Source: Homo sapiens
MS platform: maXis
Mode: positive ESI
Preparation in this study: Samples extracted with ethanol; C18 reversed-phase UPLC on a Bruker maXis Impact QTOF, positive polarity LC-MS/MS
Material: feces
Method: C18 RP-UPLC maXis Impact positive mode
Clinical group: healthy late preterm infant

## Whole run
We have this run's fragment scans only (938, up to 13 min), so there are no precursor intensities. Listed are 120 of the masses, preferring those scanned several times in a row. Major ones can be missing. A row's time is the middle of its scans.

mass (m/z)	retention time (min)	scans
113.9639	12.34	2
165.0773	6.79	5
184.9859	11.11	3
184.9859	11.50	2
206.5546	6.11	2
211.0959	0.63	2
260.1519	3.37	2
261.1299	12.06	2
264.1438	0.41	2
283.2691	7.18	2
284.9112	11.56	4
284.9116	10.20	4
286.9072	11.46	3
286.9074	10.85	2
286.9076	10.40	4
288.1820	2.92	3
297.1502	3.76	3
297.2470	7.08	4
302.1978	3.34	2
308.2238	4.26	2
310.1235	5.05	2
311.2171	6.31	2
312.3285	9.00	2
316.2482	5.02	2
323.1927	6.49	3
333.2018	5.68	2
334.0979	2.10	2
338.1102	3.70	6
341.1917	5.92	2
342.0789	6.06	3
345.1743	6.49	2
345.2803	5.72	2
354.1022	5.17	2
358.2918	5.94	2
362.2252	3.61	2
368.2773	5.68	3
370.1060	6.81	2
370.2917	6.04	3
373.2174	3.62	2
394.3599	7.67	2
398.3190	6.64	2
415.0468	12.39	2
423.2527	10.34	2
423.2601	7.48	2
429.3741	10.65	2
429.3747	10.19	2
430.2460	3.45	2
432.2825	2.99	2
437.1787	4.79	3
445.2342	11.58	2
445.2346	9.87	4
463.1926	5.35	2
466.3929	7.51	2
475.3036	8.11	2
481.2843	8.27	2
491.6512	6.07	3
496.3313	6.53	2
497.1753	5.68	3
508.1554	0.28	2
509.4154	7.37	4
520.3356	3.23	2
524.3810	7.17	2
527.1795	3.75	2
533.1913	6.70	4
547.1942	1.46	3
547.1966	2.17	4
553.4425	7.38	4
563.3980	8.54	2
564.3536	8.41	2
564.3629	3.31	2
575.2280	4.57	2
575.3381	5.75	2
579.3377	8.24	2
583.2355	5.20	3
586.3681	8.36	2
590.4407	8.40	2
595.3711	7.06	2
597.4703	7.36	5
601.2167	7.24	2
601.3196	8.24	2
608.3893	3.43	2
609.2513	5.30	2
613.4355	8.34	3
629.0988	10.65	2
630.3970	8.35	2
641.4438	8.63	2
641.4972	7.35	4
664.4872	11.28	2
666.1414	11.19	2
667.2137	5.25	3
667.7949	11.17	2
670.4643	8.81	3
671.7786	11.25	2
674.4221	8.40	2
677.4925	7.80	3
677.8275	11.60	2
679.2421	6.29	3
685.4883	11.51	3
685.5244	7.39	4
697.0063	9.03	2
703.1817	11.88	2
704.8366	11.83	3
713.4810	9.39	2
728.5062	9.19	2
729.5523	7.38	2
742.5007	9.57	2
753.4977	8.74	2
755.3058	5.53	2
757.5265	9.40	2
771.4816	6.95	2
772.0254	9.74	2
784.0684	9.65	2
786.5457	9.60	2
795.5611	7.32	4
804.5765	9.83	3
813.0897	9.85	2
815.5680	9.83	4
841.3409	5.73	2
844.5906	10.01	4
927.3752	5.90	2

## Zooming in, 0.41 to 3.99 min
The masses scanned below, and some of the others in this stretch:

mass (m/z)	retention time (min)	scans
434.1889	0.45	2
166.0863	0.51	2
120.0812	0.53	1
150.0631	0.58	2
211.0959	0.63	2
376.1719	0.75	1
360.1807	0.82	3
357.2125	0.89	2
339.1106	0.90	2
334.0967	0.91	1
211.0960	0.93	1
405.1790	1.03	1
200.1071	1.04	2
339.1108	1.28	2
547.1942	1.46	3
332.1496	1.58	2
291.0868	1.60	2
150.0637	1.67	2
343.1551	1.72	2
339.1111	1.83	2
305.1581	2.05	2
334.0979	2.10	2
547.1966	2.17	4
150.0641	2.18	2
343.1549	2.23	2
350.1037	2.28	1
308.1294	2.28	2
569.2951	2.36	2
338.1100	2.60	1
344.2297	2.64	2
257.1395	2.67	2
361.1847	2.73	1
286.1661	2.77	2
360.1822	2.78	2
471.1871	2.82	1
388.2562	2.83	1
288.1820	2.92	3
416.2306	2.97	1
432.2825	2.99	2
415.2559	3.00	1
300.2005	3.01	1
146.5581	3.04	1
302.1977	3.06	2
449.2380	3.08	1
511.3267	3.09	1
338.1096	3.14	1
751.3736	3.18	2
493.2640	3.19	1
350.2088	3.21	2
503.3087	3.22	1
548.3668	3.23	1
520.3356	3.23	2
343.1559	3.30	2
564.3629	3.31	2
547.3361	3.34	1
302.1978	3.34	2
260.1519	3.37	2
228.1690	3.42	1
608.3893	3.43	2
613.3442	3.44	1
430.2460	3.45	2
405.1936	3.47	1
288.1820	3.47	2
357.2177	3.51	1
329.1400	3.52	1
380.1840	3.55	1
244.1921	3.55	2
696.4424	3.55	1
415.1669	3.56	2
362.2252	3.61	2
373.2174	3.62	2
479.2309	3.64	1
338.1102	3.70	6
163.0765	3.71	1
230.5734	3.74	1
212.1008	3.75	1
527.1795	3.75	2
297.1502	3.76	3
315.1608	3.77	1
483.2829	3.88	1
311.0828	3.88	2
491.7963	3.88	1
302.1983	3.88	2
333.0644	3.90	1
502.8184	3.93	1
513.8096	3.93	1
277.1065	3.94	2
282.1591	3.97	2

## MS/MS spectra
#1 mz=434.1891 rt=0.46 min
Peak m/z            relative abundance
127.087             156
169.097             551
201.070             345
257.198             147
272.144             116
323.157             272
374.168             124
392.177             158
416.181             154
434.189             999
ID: Likely formula C17H31N5O4S2 ([M+H]+, ion C17H32N5O4S2+). A better scan would help confirm this. Confidence 0.81.
Assigned peaks:
- 434.189 = precursor
- 416.181 = C17H30N5O3S2+ loss of H2O
- 392.177 = C15H30N5O3S2+ loss of C2H2O
- 374.168 = C15H28N5O2S2+ loss of C2H4O2
- 272.144 = C12H22N3O2S+
- 257.198 = C12H25N4O2+
- 169.097 = C8H13N2O2+
- 127.087 = C6H11N2O+

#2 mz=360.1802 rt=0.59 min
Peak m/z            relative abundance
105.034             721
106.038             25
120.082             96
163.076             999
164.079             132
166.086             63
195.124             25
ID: Tentatively Di(propylene glycol) dibenzoate, CC(COCC(C)OC(=O)c1ccccc1)OC(=O)c1ccccc1 (C20H22O5, [M+NH4]+). Confidence 0.63. Likely class: Benzene and substituted derivatives.
Structure candidates for C20H22O5 [M+NH4]+, most likely first:
- Di(propylene glycol) dibenzoate, CC(COCC(C)OC(=O)c1ccccc1)OC(=O)c1ccccc1, p=0.63
- 2-(2-benzoyloxypropoxy)propyl benzoate, CC(COC(=O)c1ccccc1)OCC(C)OC(=O)c1ccccc1, p=0.14
- 2-(1-benzoyloxypropan-2-yloxy)propyl benzoate, CC(COC(=O)c1ccccc1)OC(C)COC(=O)c1ccccc1, p=0.06
- 3-(3-benzoyloxypropoxy)propyl benzoate, O=C(OCCCOCCCOC(=O)c1ccccc1)c1ccccc1, p=0.04
- none of these, p=0.13
Assigned peaks:
- 166.086 = C9H12NO2+
- 163.076 = C10H11O2+
- 105.034 = C7H5O+

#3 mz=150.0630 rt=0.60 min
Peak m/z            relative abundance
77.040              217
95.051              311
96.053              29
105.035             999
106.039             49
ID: Composition C9H9O2+; not identified further. What was isolated is the M+1 isotope of that ion. Confidence 0.97.

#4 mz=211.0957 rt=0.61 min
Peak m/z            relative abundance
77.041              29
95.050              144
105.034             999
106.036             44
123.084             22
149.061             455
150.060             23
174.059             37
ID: Likely 2-(2-Hydroxyethoxy)ethyl benzoate, O=C(OCCOCCO)c1ccccc1 (C11H14O4, [M+H]+). Confidence 0.75. Likely class: Benzene and substituted derivatives.
Structure candidates for C11H14O4 [M+H]+, most likely first:
- 2-(2-Hydroxyethoxy)ethyl benzoate, O=C(OCCOCCO)c1ccccc1, p=0.75
- none of these, p=0.25
Assigned peaks:
- 149.061 = C9H9O2+ (*CCOC(=O)c1ccccc1)
- 105.034 = C7H5O+ benzoyl
- 95.050 = C6H7O+

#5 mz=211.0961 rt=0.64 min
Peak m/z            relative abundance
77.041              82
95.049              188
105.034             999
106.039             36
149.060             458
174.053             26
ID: Likely 2-(2-Hydroxyethoxy)ethyl benzoate, O=C(OCCOCCO)c1ccccc1 (C11H14O4, [M+H]+). Confidence 0.74. Likely class: Benzene and substituted derivatives.
Structure candidates for C11H14O4 [M+H]+, most likely first:
- 2-(2-Hydroxyethoxy)ethyl benzoate, O=C(OCCOCCO)c1ccccc1, p=0.74
- none of these, p=0.26
Assigned peaks:
- 149.060 = C9H9O2+ (*CCOC(=O)c1ccccc1)
- 105.034 = C7H5O+ benzoyl
- 95.049 = C6H7O+
- 77.041 = C6H5+ phenyl

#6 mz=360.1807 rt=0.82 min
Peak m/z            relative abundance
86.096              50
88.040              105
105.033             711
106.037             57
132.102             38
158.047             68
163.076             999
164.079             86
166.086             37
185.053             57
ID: Tentatively Di(propylene glycol) dibenzoate, CC(COCC(C)OC(=O)c1ccccc1)OC(=O)c1ccccc1 (C20H22O5, [M+NH4]+). Confidence 0.61. Likely class: Benzene and substituted derivatives.
Structure candidates for C20H22O5 [M+NH4]+, most likely first:
- Di(propylene glycol) dibenzoate, CC(COCC(C)OC(=O)c1ccccc1)OC(=O)c1ccccc1, p=0.61
- 2-(2-benzoyloxypropoxy)propyl benzoate, CC(COC(=O)c1ccccc1)OCC(C)OC(=O)c1ccccc1, p=0.14
- 2-(1-benzoyloxypropan-2-yloxy)propyl benzoate, CC(COC(=O)c1ccccc1)OC(C)COC(=O)c1ccccc1, p=0.06
- 3-(3-benzoyloxypropoxy)propyl benzoate, O=C(OCCCOCCCOC(=O)c1ccccc1)c1ccccc1, p=0.04
- none of these, p=0.15
Assigned peaks:
- 163.076 = C10H11O2+
- 158.047 = C6H8NO4+
- 105.033 = C7H5O+

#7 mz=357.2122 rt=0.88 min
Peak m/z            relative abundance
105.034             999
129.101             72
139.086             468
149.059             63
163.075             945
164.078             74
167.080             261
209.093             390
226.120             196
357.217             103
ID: Best ion formula, uncertain: C16H29N4O5+. A better scan would help confirm this. Confidence 0.57.
Structure candidates for C16H28N4O5 [M+H]+, most likely first:
- Ile-Pro-Gln, CCC(C)C(N)C(=O)N1CCCC1C(=O)NC(CCC(N)=O)C(=O)O, p=0.21
- Leu-Pro-Gln, CC(C)CC(N)C(=O)N1CCCC1C(=O)NC(CCC(N)=O)C(=O)O, p=0.11
- none of these, p=0.68
Assigned peaks:
- 357.217 = precursor
- 226.120 = C10H16N3O3+
- 209.093 = C10H13N2O3+
- 167.080 = C8H11N2O2+
- 163.075 = C10H11O2+
- 139.086 = C7H11N2O+
- 129.101 = C6H13N2O+
- 105.034 = C7H5O+

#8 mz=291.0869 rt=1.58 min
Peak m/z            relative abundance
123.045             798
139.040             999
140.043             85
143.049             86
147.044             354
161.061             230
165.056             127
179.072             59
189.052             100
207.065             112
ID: Likely epicatechin, Oc1cc(O)c2c(c1)OC(c1ccc(O)c(O)c1)C(O)C2 (C15H14O6, [M+H]+). Confidence 0.82. Likely class: Flavonoids.
Structure candidates for C15H14O6 [M+H]+, most likely first:
- epicatechin, Oc1cc(O)c2c(c1)OC(c1ccc(O)c(O)c1)C(O)C2, p=0.82
- none of these, p=0.18
Assigned peaks:
- 207.065 = C11H11O4+ loss of C4H4O2
- 179.072 = C10H11O3+
- 165.056 = C9H9O3+
- 161.061 = C10H9O2+
- 147.044 = C9H7O2+
- 143.049 = C10H7O+
- 139.040 = C7H7O3+
- 123.045 = C7H7O2+

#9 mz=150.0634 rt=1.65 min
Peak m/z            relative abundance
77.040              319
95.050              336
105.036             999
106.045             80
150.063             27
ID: Likely formula C7H7N3O ([M+H]+, ion C7H8N3O+). Much of the strong signal is not assigned to this ion.

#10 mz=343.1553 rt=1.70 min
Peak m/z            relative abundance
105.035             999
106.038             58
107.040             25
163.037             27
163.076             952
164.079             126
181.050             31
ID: Tentatively Di(propylene glycol) dibenzoate, CC(COCC(C)OC(=O)c1ccccc1)OC(=O)c1ccccc1 (C20H22O5, [M+H]+). Confidence 0.61. Likely class: Benzene and substituted derivatives.
Structure candidates for C20H22O5 [M+H]+, most likely first:
- Di(propylene glycol) dibenzoate, CC(COCC(C)OC(=O)c1ccccc1)OC(=O)c1ccccc1, p=0.61
- 2-(2-benzoyloxypropoxy)propyl benzoate, CC(COC(=O)c1ccccc1)OCC(C)OC(=O)c1ccccc1, p=0.11
- 3-(3-benzoyloxypropoxy)propyl benzoate, O=C(OCCCOCCCOC(=O)c1ccccc1)c1ccccc1, p=0.10
- 2-(1-benzoyloxypropan-2-yloxy)propyl benzoate, CC(COC(=O)c1ccccc1)OC(C)COC(=O)c1ccccc1, p=0.09
- none of these, p=0.09
Assigned peaks:
- 163.076 = C10H11O2+
- 105.035 = C7H5O+

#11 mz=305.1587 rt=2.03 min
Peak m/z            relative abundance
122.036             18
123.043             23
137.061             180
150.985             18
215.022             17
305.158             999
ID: Likely Hexaethylene glycol, OCCOCCOCCOCCOCCOCCO (C12H26O7, [M+Na]+). Another ion of the same compound would help confirm this. Confidence 0.70.
Assigned peaks:
- 305.158 = precursor
- 137.061 = C8H9O2+

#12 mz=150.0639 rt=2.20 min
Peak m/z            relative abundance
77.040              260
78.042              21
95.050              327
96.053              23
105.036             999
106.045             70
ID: Likely formula C7H7N3O ([M+H]+, ion C7H8N3O+). Much of the strong signal is not assigned to this ion.

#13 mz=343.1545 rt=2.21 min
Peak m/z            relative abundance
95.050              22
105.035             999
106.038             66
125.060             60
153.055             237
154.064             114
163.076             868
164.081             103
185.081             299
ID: Likely Di(propylene glycol) dibenzoate, CC(COCC(C)OC(=O)c1ccccc1)OC(=O)c1ccccc1 or a close isomer (C20H22O5, [M+H]+). Confidence 0.74.
Structure candidates for C20H22O5 [M+H]+, most likely first:
- Di(propylene glycol) dibenzoate, CC(COCC(C)OC(=O)c1ccccc1)OC(=O)c1ccccc1, p=0.41
- 2-(2-benzoyloxypropoxy)propyl benzoate, CC(COC(=O)c1ccccc1)OCC(C)OC(=O)c1ccccc1, p=0.19
- 3-(3-benzoyloxypropoxy)propyl benzoate, O=C(OCCCOCCCOC(=O)c1ccccc1)c1ccccc1, p=0.09
- 2-(1-benzoyloxypropan-2-yloxy)propyl benzoate, CC(COC(=O)c1ccccc1)OC(C)COC(=O)c1ccccc1, p=0.07
- none of these, p=0.24
Assigned peaks:
- 185.081 = C9H13O4+
- 163.076 = C10H11O2+
- 153.055 = C8H9O3+
- 125.060 = C7H9O2+
- 105.035 = C7H5O+

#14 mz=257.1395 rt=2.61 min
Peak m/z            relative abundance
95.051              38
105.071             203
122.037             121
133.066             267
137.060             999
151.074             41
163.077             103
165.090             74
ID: Tentatively 2-[4-(3-Hydroxypropyl)-2-methoxyphenoxy]-1,3-propanediol, COc1cc(CCCO)ccc1OC(CO)CO (C13H20O5, [M+H]+). Confidence 0.63. Likely class: Phenol ethers.
Structure candidates for C13H20O5 [M+H]+, most likely first:
- 2-[4-(3-Hydroxypropyl)-2-methoxyphenoxy]-1,3-propanediol, COc1cc(CCCO)ccc1OC(CO)CO, p=0.63
- none of these, p=0.37
Assigned peaks:
- 165.090 = C10H13O2+ loss of C3H8O3
- 163.077 = C10H11O2+
- 137.060 = C8H9O2+
- 133.066 = C9H9O+
- 105.071 = C8H9+

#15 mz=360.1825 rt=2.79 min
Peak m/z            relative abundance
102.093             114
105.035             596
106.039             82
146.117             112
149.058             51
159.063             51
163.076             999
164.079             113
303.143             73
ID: Tentatively Di(propylene glycol) dibenzoate, CC(COCC(C)OC(=O)c1ccccc1)OC(=O)c1ccccc1 (C20H22O5, [M+NH4]+). Confidence 0.62. Likely class: Benzene and substituted derivatives.
Structure candidates for C20H22O5 [M+NH4]+, most likely first:
- Di(propylene glycol) dibenzoate, CC(COCC(C)OC(=O)c1ccccc1)OC(=O)c1ccccc1, p=0.62
- 2-(2-benzoyloxypropoxy)propyl benzoate, CC(COC(=O)c1ccccc1)OCC(C)OC(=O)c1ccccc1, p=0.14
- 2-(1-benzoyloxypropan-2-yloxy)propyl benzoate, CC(COC(=O)c1ccccc1)OC(C)COC(=O)c1ccccc1, p=0.06
- 3-(3-benzoyloxypropoxy)propyl benzoate, O=C(OCCCOCCCOC(=O)c1ccccc1)c1ccccc1, p=0.04
- none of these, p=0.14
Assigned peaks:
- 163.076 = C10H11O2+
- 105.035 = C7H5O+

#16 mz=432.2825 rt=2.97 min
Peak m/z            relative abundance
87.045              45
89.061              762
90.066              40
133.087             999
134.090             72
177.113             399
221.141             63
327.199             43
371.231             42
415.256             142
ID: Likely Nonaethylene glycol, OCCOCCOCCOCCOCCOCCOCCOCCOCCO (C18H38O10, [M+NH4]+). Confidence 0.86. Likely class: Organooxygen compounds.
Structure candidates for C18H38O10 [M+NH4]+, most likely first:
- Nonaethylene glycol, OCCOCCOCCOCCOCCOCCOCCOCCOCCO, p=0.86
- none of these, p=0.14
Assigned peaks:
- 415.256 = C18H39O10+ loss of NH3
- 371.231 = C16H35O9+ (*OCCOCCOCCOCCOCCOCCOCCOCCO)
- 327.199 = C14H31O8+ (*OCCOCCOCCOCCOCCOCCOCCO)
- 221.141 = C10H21O5+ (*CCOCCOCCOCCOCCO)
- 177.113 = C8H17O4+ (*CCOCCOCCOCCO)
- 133.087 = C6H13O3+ (*CCOCCOCCO)
- 89.061 = C4H9O2+ (*CCOCCO)
- 87.045 = C4H7O2+

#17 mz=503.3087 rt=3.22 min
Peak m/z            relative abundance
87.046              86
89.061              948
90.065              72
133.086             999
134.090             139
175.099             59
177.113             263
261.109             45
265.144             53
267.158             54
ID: undecaethylene glycol, OCCOCCOCCOCCOCCOCCOCCOCCOCCOCCOCCO; C22H46O12, [M+H]+. No standard was run. Confidence 0.95. Likely class: Organooxygen compounds.
Structure candidates for C22H46O12 [M+H]+, most likely first:
- undecaethylene glycol, OCCOCCOCCOCCOCCOCCOCCOCCOCCOCCOCCO, p=0.95
- none of these, p=0.05
Assigned peaks:
- 267.158 = C15H23O4+
- 265.144 = C15H21O4+
- 177.113 = C8H17O4+ (*CCOCCOCCOCCO)
- 133.086 = C6H13O3+ (*CCOCCOCCO)
- 89.061 = C4H9O2+ (*CCOCCO)
- 87.046 = C4H7O2+

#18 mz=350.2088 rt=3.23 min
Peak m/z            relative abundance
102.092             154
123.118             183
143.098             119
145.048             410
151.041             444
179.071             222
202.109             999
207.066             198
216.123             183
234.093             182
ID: Tentatively Ile-Ala-Phe, CCC(C)C(N)C(=O)NC(C)C(=O)NC(Cc1ccccc1)C(=O)O or a related isomer (C18H27N3O4, [M+H]+). Confidence 0.60. Likely class: Polypeptides. A better scan would help confirm this.
Assigned peaks:
- 216.123 = C10H18NO4+
- 207.066 = C11H11O4+
- 202.109 = C9H16NO4+
- 179.071 = C10H11O3+
- 151.041 = C8H7O3+
- 123.118 = C9H15+
- 102.092 = C5H12NO+

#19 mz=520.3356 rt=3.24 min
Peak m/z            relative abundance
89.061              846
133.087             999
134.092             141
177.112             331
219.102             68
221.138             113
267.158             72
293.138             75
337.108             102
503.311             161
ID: Comes out with scan 17, and together they fit one molecule, C22H46O12, as [M+H]+ there and [M+NH4]+ here. Likely undecaethylene glycol, OCCOCCOCCOCCOCCOCCOCCOCCOCCOCCOCCO (C22H46O12, [M+NH4]+). Confidence 0.82. Likely class: Organooxygen compounds.
Structure candidates for C22H46O12 [M+NH4]+, most likely first:
- undecaethylene glycol, OCCOCCOCCOCCOCCOCCOCCOCCOCCOCCOCCO, p=0.82
- none of these, p=0.18
Assigned peaks:
- 503.311 = C22H47O12+ loss of NH3
- 267.158 = C15H23O4+
- 221.138 = C10H21O5+ (*CCOCCOCCOCCOCCO)
- 219.102 = C13H15O3+
- 177.112 = C8H17O4+ (*CCOCCOCCOCCO)
- 133.087 = C6H13O3+ (*CCOCCOCCO)
- 89.061 = C4H9O2+ (*CCOCCO)

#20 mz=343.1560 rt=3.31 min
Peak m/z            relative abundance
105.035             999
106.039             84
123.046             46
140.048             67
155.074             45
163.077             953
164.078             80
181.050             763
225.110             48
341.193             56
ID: Best ion formula, uncertain: C20H23O5+. Confidence 0.70.
Structure candidates for C20H22O5 [M+H]+, most likely first:
- Di(propylene glycol) dibenzoate, CC(COCC(C)OC(=O)c1ccccc1)OC(=O)c1ccccc1, p=0.13
- 2-(2-benzoyloxypropoxy)propyl benzoate, CC(COC(=O)c1ccccc1)OCC(C)OC(=O)c1ccccc1, p=0.07
- none of these, p=0.80
Assigned peaks:
- 181.050 = C9H9O4+
- 163.077 = C10H11O2+
- 123.046 = C7H7O2+
- 105.035 = C7H5O+

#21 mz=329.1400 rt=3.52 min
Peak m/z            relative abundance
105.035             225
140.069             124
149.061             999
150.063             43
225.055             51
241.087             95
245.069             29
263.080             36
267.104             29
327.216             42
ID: Best ion formula, uncertain: C19H21O5+. A better scan would help confirm this. Confidence 0.69.
Assigned peaks:
- 241.087 = C15H13O3+ loss of C4H8O2
- 225.055 = C14H9O3+
- 149.061 = C9H9O2+
- 105.035 = C7H5O+

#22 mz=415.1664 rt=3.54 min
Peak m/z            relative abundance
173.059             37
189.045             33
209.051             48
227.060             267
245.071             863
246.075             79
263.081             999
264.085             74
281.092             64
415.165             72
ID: Best ion formula, uncertain: C30H23O2+. Possibly formed in the source. Much of the strong signal is not assigned to this ion.

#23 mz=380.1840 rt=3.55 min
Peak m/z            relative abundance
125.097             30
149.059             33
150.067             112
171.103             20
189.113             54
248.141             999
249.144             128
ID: Likely CCCCCC(=O)Cc1cnc2ccn(C3OC(CO)C(O)C3O)c(=O)n12 (C18H25N3O6, [M+H]+). Confidence 0.72.
Structure candidates for C18H25N3O6 [M+H]+, most likely first:
- CCCCCC(=O)Cc1cnc2ccn(C3OC(CO)C(O)C3O)c(=O)n12, p=0.72
- none of these, p=0.28
Assigned peaks:
- 248.141 = C13H18N3O2+ (*n1ccc2ncc(CC(=O)CCCCC)n2c1=O)
- 189.113 = C9H17O4+
- 150.067 = C7H8N3O+

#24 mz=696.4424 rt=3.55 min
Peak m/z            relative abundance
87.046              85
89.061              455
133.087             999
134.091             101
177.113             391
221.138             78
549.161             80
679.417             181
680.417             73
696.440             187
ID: Likely HO-PEG15-OH, OCCOCCOCCOCCOCCOCCOCCOCCOCCOCCOCCOCCOCCOCCOCCO or a close isomer (C30H62O16, [M+NH4]+). Confidence 0.78. Likely class: Organooxygen compounds.
Structure candidates for C30H62O16 [M+NH4]+, most likely first:
- HO-PEG15-OH, OCCOCCOCCOCCOCCOCCOCCOCCOCCOCCOCCOCCOCCOCCOCCO, p=0.43
- none of these, p=0.57
Assigned peaks:
- 696.440 = precursor
- 679.417 = C30H63O16+ loss of NH3
- 221.138 = C10H21O5+
- 177.113 = C8H17O4+
- 133.087 = C6H13O3+
- 89.061 = C4H9O2+
- 87.046 = C4H7O2+

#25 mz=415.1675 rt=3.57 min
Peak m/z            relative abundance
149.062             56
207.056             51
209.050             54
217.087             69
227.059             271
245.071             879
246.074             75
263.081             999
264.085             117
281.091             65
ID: Best ion formula, uncertain: C30H23O2+. Possibly formed in the source. Much of the strong signal is not assigned to this ion.

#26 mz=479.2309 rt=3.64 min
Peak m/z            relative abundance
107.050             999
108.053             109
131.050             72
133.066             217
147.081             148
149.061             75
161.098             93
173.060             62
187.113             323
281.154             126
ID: Tentatively OCC1OC(OC(CCc2ccc(O)cc2)CC(O)CCc2ccc(O)cc2)C(O)C(O)C1O or a related isomer (C25H34O9, [M+H]+). Confidence 0.59.
Assigned peaks:
- 281.154 = C19H21O2+
- 187.113 = C13H15O+
- 173.060 = C11H9O2+
- 161.098 = C11H13O+
- 149.061 = C9H9O2+
- 147.081 = C10H11O+
- 133.066 = C9H9O+
- 131.050 = C9H7O+
- 107.050 = C7H7O+

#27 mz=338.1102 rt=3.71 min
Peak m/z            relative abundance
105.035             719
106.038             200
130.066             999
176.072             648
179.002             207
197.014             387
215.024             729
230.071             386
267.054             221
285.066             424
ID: Best ion formula, uncertain: C18H18NaO5+. What was isolated is the M+1 isotope of that ion.

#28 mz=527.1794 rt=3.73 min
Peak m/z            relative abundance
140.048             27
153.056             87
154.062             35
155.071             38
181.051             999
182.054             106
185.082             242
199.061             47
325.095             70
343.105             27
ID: Tentatively COc1cc(C(=O)OCC2OC(Oc3cc(OC)c(OC)c(OC)c3)C(O)C(O)C2O)cc(OC)c1O or a related isomer (C24H30O13, [M+H]+). Confidence 0.53. Likely class: Tannins.
Structure candidates for C24H30O13 [M+H]+, most likely first:
- COc1cc(C(=O)OCC2OC(Oc3cc(OC)c(OC)c(OC)c3)C(O)C(O)C2O)cc(OC)c1O, p=0.12
- COc1cc(OC)c(OC2OC(COC(=O)c3cc(OC)c(O)c(OC)c3)C(O)C(O)C2O)c(OC)c1 (in silico), p=0.04
- none of these, p=0.84
Assigned peaks:
- 325.095 = C15H17O8+
- 199.061 = C9H11O5+
- 185.082 = C9H13O4+
- 181.051 = C9H9O4+
- 153.056 = C8H9O3+

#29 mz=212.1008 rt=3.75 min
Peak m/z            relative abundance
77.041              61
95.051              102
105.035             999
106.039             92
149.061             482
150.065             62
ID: Tentatively 2-(2-Hydroxyethoxy)ethyl benzoate, O=C(OCCOCCO)c1ccccc1 (C11H14O4, [M+H]+). Confidence 0.65. Likely class: Benzene and substituted derivatives. What was isolated is the M+1 isotope of that ion.

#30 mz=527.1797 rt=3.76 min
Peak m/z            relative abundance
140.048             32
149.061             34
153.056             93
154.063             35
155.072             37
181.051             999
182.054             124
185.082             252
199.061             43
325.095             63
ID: Tentatively COc1cc(C(=O)OCC2OC(Oc3cc(OC)c(OC)c(OC)c3)C(O)C(O)C2O)cc(OC)c1O or a related isomer (C24H30O13, [M+H]+). Confidence 0.53. Likely class: Tannins.
Structure candidates for C24H30O13 [M+H]+, most likely first:
- COc1cc(C(=O)OCC2OC(Oc3cc(OC)c(OC)c(OC)c3)C(O)C(O)C2O)cc(OC)c1O, p=0.12
- COc1cc(OC)c(OC2OC(COC(=O)c3cc(OC)c(O)c(OC)c3)C(O)C(O)C2O)c(OC)c1 (in silico), p=0.04
- none of these, p=0.84
Assigned peaks:
- 325.095 = C15H17O8+
- 199.061 = C9H11O5+
- 185.082 = C9H13O4+
- 181.051 = C9H9O4+
- 153.056 = C8H9O3+

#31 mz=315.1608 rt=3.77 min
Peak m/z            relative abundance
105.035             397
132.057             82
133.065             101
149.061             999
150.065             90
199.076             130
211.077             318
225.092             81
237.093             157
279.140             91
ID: Best ion formula, uncertain: C19H23O4+. A better scan would help confirm this. Confidence 0.67.
Structure candidates for C19H22O4 [M+H]+, most likely first:
- Oc1ccc2cc1-c1cc(ccc1O)CCC(O)CC(O)CC2, p=0.22
- none of these, p=0.78
Assigned peaks:
- 279.140 = C19H19O2+ loss of 2 H2O
- 237.093 = C16H13O2+
- 225.092 = C15H13O2+ loss of C4H10O2
- 211.077 = C14H11O2+
- 199.076 = C13H11O2+
- 149.061 = C9H9O2+
- 133.065 = C9H9O+
- 105.035 = C7H5O+

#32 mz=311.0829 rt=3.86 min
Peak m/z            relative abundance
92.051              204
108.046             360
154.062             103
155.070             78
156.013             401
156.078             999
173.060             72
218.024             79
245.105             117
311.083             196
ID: Likely Sulfadimethoxine, COc1cc(NS(=O)(=O)c2ccc(N)cc2)nc(OC)n1 (C12H14N4O4S, [M+H]+). Confidence 0.73. Likely class: Benzene and substituted derivatives. A better scan would help confirm this.
Structure candidates for C12H14N4O4S [M+H]+, most likely first:
- Sulfadimethoxine, COc1cc(NS(=O)(=O)c2ccc(N)cc2)nc(OC)n1, p=0.73
- sulphamoprine, COc1cc(OC)nc(NS(=O)(=O)c2ccc(N)cc2)n1, p=0.08
- Sulfadoxine, COc1ncnc(NS(=O)(=O)c2ccc(N)cc2)c1OC, p=0.05
- none of these, p=0.14
Assigned peaks:
- 311.083 = precursor
- 245.105 = C12H13N4O2+ loss of H2O2S
- 218.024 = C6H8N3O4S+ (*S(=O)(=O)Nc1cc(OC)nc(OC)n1)
- 156.078 = C6H10N3O2+ (*Nc1cc(OC)nc(OC)n1)
- 156.013 = C6H6NO2S+ (*S(=O)(=O)c1ccc(N)cc1)
- 155.070 = C8H11O3+
- 154.062 = C6H8N3O2+ (*Nc1cc(OC)nc(OC)n1)
- 108.046 = C6H6NO+
- 92.051 = C6H6N+ (*c1ccc(N)cc1)

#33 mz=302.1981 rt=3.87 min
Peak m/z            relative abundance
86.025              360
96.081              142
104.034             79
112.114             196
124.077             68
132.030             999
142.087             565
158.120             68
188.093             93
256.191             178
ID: Best ion formula, uncertain: C15H28NO5+. Confidence 0.60.
Assigned peaks:
- 256.191 = C14H26NO3+ loss of CH2O2
- 188.093 = C8H14NO4+
- 158.120 = C8H16NO2+
- 142.087 = C7H12NO2+
- 132.030 = C4H6NO4+
- 124.077 = C7H10NO+
- 112.114 = C7H14N+
- 104.034 = C3H6NO3+
- 96.081 = C6H10N+
- 86.025 = C3H4NO2+

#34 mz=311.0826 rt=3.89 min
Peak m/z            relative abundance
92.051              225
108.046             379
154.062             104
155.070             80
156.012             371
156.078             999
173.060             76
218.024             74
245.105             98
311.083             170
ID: Likely Sulfadimethoxine, COc1cc(NS(=O)(=O)c2ccc(N)cc2)nc(OC)n1 (C12H14N4O4S, [M+H]+). Confidence 0.79. Likely class: Benzene and substituted derivatives.
Structure candidates for C12H14N4O4S [M+H]+, most likely first:
- Sulfadimethoxine, COc1cc(NS(=O)(=O)c2ccc(N)cc2)nc(OC)n1, p=0.79
- sulphamoprine, COc1cc(OC)nc(NS(=O)(=O)c2ccc(N)cc2)n1, p=0.09
- Sulfadoxine, COc1ncnc(NS(=O)(=O)c2ccc(N)cc2)c1OC, p=0.05
- none of these, p=0.07
Assigned peaks:
- 311.083 = precursor
- 245.105 = C12H13N4O2+ loss of H2O2S
- 218.024 = C6H8N3O4S+ (*S(=O)(=O)Nc1cc(OC)nc(OC)n1)
- 156.078 = C6H10N3O2+ (*Nc1cc(OC)nc(OC)n1)
- 156.012 = C6H6NO2S+ (*S(=O)(=O)c1ccc(N)cc1)
- 155.070 = C8H11O3+
- 154.062 = C6H8N3O2+ (*Nc1cc(OC)nc(OC)n1)
- 108.046 = C6H6NO+
- 92.051 = C6H6N+ (*c1ccc(N)cc1)

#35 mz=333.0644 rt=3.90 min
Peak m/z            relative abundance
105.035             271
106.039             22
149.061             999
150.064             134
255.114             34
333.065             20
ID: Comes out with scan 32, and together they fit one molecule, C12H14N4O4S, as [M+H]+ there and [M+Na]+ here. Likely Sulfadimethoxine, COc1cc(NS(=O)(=O)c2ccc(N)cc2)nc(OC)n1 (C12H14N4O4S, [M+Na]+). Confidence 0.74. Likely class: Benzene and substituted derivatives. Another ion of the same compound would help confirm this.
Assigned peaks:
- 333.065 = precursor
- 149.061 = C9H9O2+
- 105.035 = C7H5O+

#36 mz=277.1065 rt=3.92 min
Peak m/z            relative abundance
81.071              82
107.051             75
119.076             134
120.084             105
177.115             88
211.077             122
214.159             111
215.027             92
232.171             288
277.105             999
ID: Best ion formula, uncertain: C13H18NaO5+. A better scan would help confirm this.

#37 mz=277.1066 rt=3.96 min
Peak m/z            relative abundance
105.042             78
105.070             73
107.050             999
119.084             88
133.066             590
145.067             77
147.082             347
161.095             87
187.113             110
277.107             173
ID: Best ion formula, uncertain: C13H18NaO5+. A better scan would help confirm this. Confidence 0.68.
Assigned peaks:
- 277.107 = precursor
- 147.082 = C10H11O+
- 145.067 = C10H9O+
- 133.066 = C9H9O+
- 107.050 = C7H7O+
- 105.070 = C8H9+

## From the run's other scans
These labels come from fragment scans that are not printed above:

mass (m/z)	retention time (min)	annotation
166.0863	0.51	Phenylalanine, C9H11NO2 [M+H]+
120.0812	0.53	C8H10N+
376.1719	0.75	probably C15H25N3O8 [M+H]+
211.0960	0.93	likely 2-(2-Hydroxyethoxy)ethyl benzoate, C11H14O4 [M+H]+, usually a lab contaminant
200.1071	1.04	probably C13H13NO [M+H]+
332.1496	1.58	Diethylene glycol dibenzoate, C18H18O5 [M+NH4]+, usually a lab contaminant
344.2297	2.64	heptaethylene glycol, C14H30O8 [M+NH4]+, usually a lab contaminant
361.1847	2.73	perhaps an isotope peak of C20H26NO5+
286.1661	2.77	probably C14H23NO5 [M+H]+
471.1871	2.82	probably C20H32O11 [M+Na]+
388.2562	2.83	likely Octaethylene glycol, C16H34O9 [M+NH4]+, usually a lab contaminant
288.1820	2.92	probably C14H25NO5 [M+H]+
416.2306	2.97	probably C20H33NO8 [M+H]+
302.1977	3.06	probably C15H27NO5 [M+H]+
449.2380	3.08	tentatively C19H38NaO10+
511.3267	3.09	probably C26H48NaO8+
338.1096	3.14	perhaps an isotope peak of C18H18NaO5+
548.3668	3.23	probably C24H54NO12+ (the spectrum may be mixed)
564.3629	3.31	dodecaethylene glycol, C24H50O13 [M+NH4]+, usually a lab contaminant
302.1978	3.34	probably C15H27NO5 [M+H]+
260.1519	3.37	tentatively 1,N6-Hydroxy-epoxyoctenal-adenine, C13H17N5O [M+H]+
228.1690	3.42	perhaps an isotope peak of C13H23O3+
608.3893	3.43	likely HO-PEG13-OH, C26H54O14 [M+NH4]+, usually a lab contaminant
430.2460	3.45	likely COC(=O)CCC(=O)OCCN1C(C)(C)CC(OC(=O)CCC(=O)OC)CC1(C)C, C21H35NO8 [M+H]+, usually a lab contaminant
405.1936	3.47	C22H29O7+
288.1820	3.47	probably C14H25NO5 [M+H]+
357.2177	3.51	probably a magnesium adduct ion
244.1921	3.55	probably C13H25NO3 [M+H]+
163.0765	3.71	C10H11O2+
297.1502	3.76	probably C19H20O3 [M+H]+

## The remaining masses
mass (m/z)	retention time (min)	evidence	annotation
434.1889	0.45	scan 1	probably C17H31N5O4S2 [M+H]+
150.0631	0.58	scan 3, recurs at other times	perhaps an isotope peak of C9H9O2+ (perhaps background, or a peak's tail)
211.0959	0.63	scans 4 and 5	likely 2-(2-Hydroxyethoxy)ethyl benzoate, C11H14O4 [M+H]+, usually a lab contaminant
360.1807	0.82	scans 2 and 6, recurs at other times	tentatively Di(propylene glycol) dibenzoate, C20H22O5 [M+NH4]+, usually a lab contaminant (perhaps background, or a peak's tail)
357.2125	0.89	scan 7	tentatively C16H29N4O5+
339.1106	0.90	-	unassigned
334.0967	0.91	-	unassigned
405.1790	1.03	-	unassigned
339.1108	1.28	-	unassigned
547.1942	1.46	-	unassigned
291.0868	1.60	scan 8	likely epicatechin, C15H14O6 [M+H]+
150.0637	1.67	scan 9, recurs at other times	probably C7H7N3O [M+H]+ (the spectrum may be mixed) (perhaps background, or a peak's tail)
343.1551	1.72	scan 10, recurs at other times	tentatively Di(propylene glycol) dibenzoate, C20H22O5 [M+H]+, usually a lab contaminant (perhaps background, or a peak's tail)
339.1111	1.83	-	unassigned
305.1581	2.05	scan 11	likely Hexaethylene glycol, C12H26O7 [M+Na]+, usually a lab contaminant
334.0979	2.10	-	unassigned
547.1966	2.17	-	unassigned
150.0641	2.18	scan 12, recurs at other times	probably C7H7N3O [M+H]+ (the spectrum may be mixed) (perhaps background, or a peak's tail)
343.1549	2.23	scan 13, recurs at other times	likely Di(propylene glycol) dibenzoate or an isomer, C20H22O5 [M+H]+, usually a lab contaminant (perhaps background, or a peak's tail)
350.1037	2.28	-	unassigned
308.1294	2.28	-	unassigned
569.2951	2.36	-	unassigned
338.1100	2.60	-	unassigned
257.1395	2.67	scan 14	tentatively 2-[4-(3-Hydroxypropyl)-2-methoxyphenoxy]-1,3-propanediol, C13H20O5 [M+H]+
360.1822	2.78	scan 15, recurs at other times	tentatively Di(propylene glycol) dibenzoate, C20H22O5 [M+NH4]+, usually a lab contaminant (perhaps background, or a peak's tail)
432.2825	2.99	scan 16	likely Nonaethylene glycol, C18H38O10 [M+NH4]+, usually a lab contaminant
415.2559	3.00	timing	probably [M+H]+ of the molecule that gives 432.2825 (likely Nonaethylene glycol), usually a lab contaminant
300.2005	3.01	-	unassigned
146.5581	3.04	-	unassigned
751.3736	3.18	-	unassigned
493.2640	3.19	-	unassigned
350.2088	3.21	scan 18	tentatively Ile-Ala-Phe or an isomer, C18H27N3O4 [M+H]+
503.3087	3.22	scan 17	undecaethylene glycol, C22H46O12 [M+H]+, usually a lab contaminant
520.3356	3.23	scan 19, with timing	probably [M+NH4]+ of the molecule that gives 503.3087 (undecaethylene glycol), usually a lab contaminant
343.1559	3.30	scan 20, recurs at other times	tentatively C20H23O5+ (perhaps background, or a peak's tail)
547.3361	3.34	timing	probably [M+H]+ of the molecule that gives 564.3629 (dodecaethylene glycol), usually a lab contaminant
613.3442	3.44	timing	probably [M+Na]+ of the molecule that gives 608.3893 (likely HO-PEG13-OH), usually a lab contaminant
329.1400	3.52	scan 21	tentatively C19H21O5+
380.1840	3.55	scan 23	likely CCCCCC(=O)Cc1cnc2ccn(C3OC(CO)C(O)C3O)c(=O)n12, C18H25N3O6 [M+H]+
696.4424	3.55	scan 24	likely HO-PEG15-OH or an isomer, C30H62O16 [M+NH4]+, usually a lab contaminant
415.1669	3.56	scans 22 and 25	tentatively C30H23O2+ (the spectrum may be mixed)
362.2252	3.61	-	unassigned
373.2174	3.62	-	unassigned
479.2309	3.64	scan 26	tentatively OCC1OC(OC(CCc2ccc(O)cc2)CC(O)CCc2ccc(O)cc2)C(O)C(O)C1O or an isomer, C25H34O9 [M+H]+
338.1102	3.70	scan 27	perhaps an isotope peak of C18H18NaO5+
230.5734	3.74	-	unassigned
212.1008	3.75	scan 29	perhaps an isotope peak of C11H15O4+
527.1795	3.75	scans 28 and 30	tentatively COc1cc(C(=O)OCC2OC(Oc3cc(OC)c(OC)c(OC)c3)C(O)C(O)C2O)cc(OC)c1O or an isomer, C24H30O13 [M+H]+
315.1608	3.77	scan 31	tentatively C19H23O4+
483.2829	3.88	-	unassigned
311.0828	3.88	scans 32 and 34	likely Sulfadimethoxine, C12H14N4O4S [M+H]+, often an added standard
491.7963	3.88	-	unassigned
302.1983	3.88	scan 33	tentatively C15H28NO5+
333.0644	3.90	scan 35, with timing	probably [M+Na]+ of the molecule that gives 311.0828 (likely Sulfadimethoxine), often an added standard
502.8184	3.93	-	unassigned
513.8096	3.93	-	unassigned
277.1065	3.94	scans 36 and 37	tentatively C13H18NaO5+
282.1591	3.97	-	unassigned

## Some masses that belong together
- At 2.99 min, 2 masses probably come from one molecule, likely Nonaethylene glycol (C18H38O10), usually a lab contaminant: 432.2825 [M+NH4]+ and 415.2559 [M+H]+.
- At 3.22 min, 2 masses probably come from one molecule, undecaethylene glycol (C22H46O12), usually a lab contaminant: 503.3087 [M+H]+ and 520.3356 [M+NH4]+.
- At 3.31 min, 2 masses probably come from one molecule, dodecaethylene glycol (C24H50O13), usually a lab contaminant: 564.3629 [M+NH4]+ and 547.3361 [M+H]+.
- At 3.43 min, 2 masses probably come from one molecule, likely HO-PEG13-OH (C26H54O14), usually a lab contaminant: 608.3893 [M+NH4]+ and 613.3442 [M+Na]+.
- At 3.88 min, 2 masses probably come from one molecule, likely Sulfadimethoxine (C12H14N4O4S), often an added standard: 311.0828 [M+H]+ and 333.0644 [M+Na]+.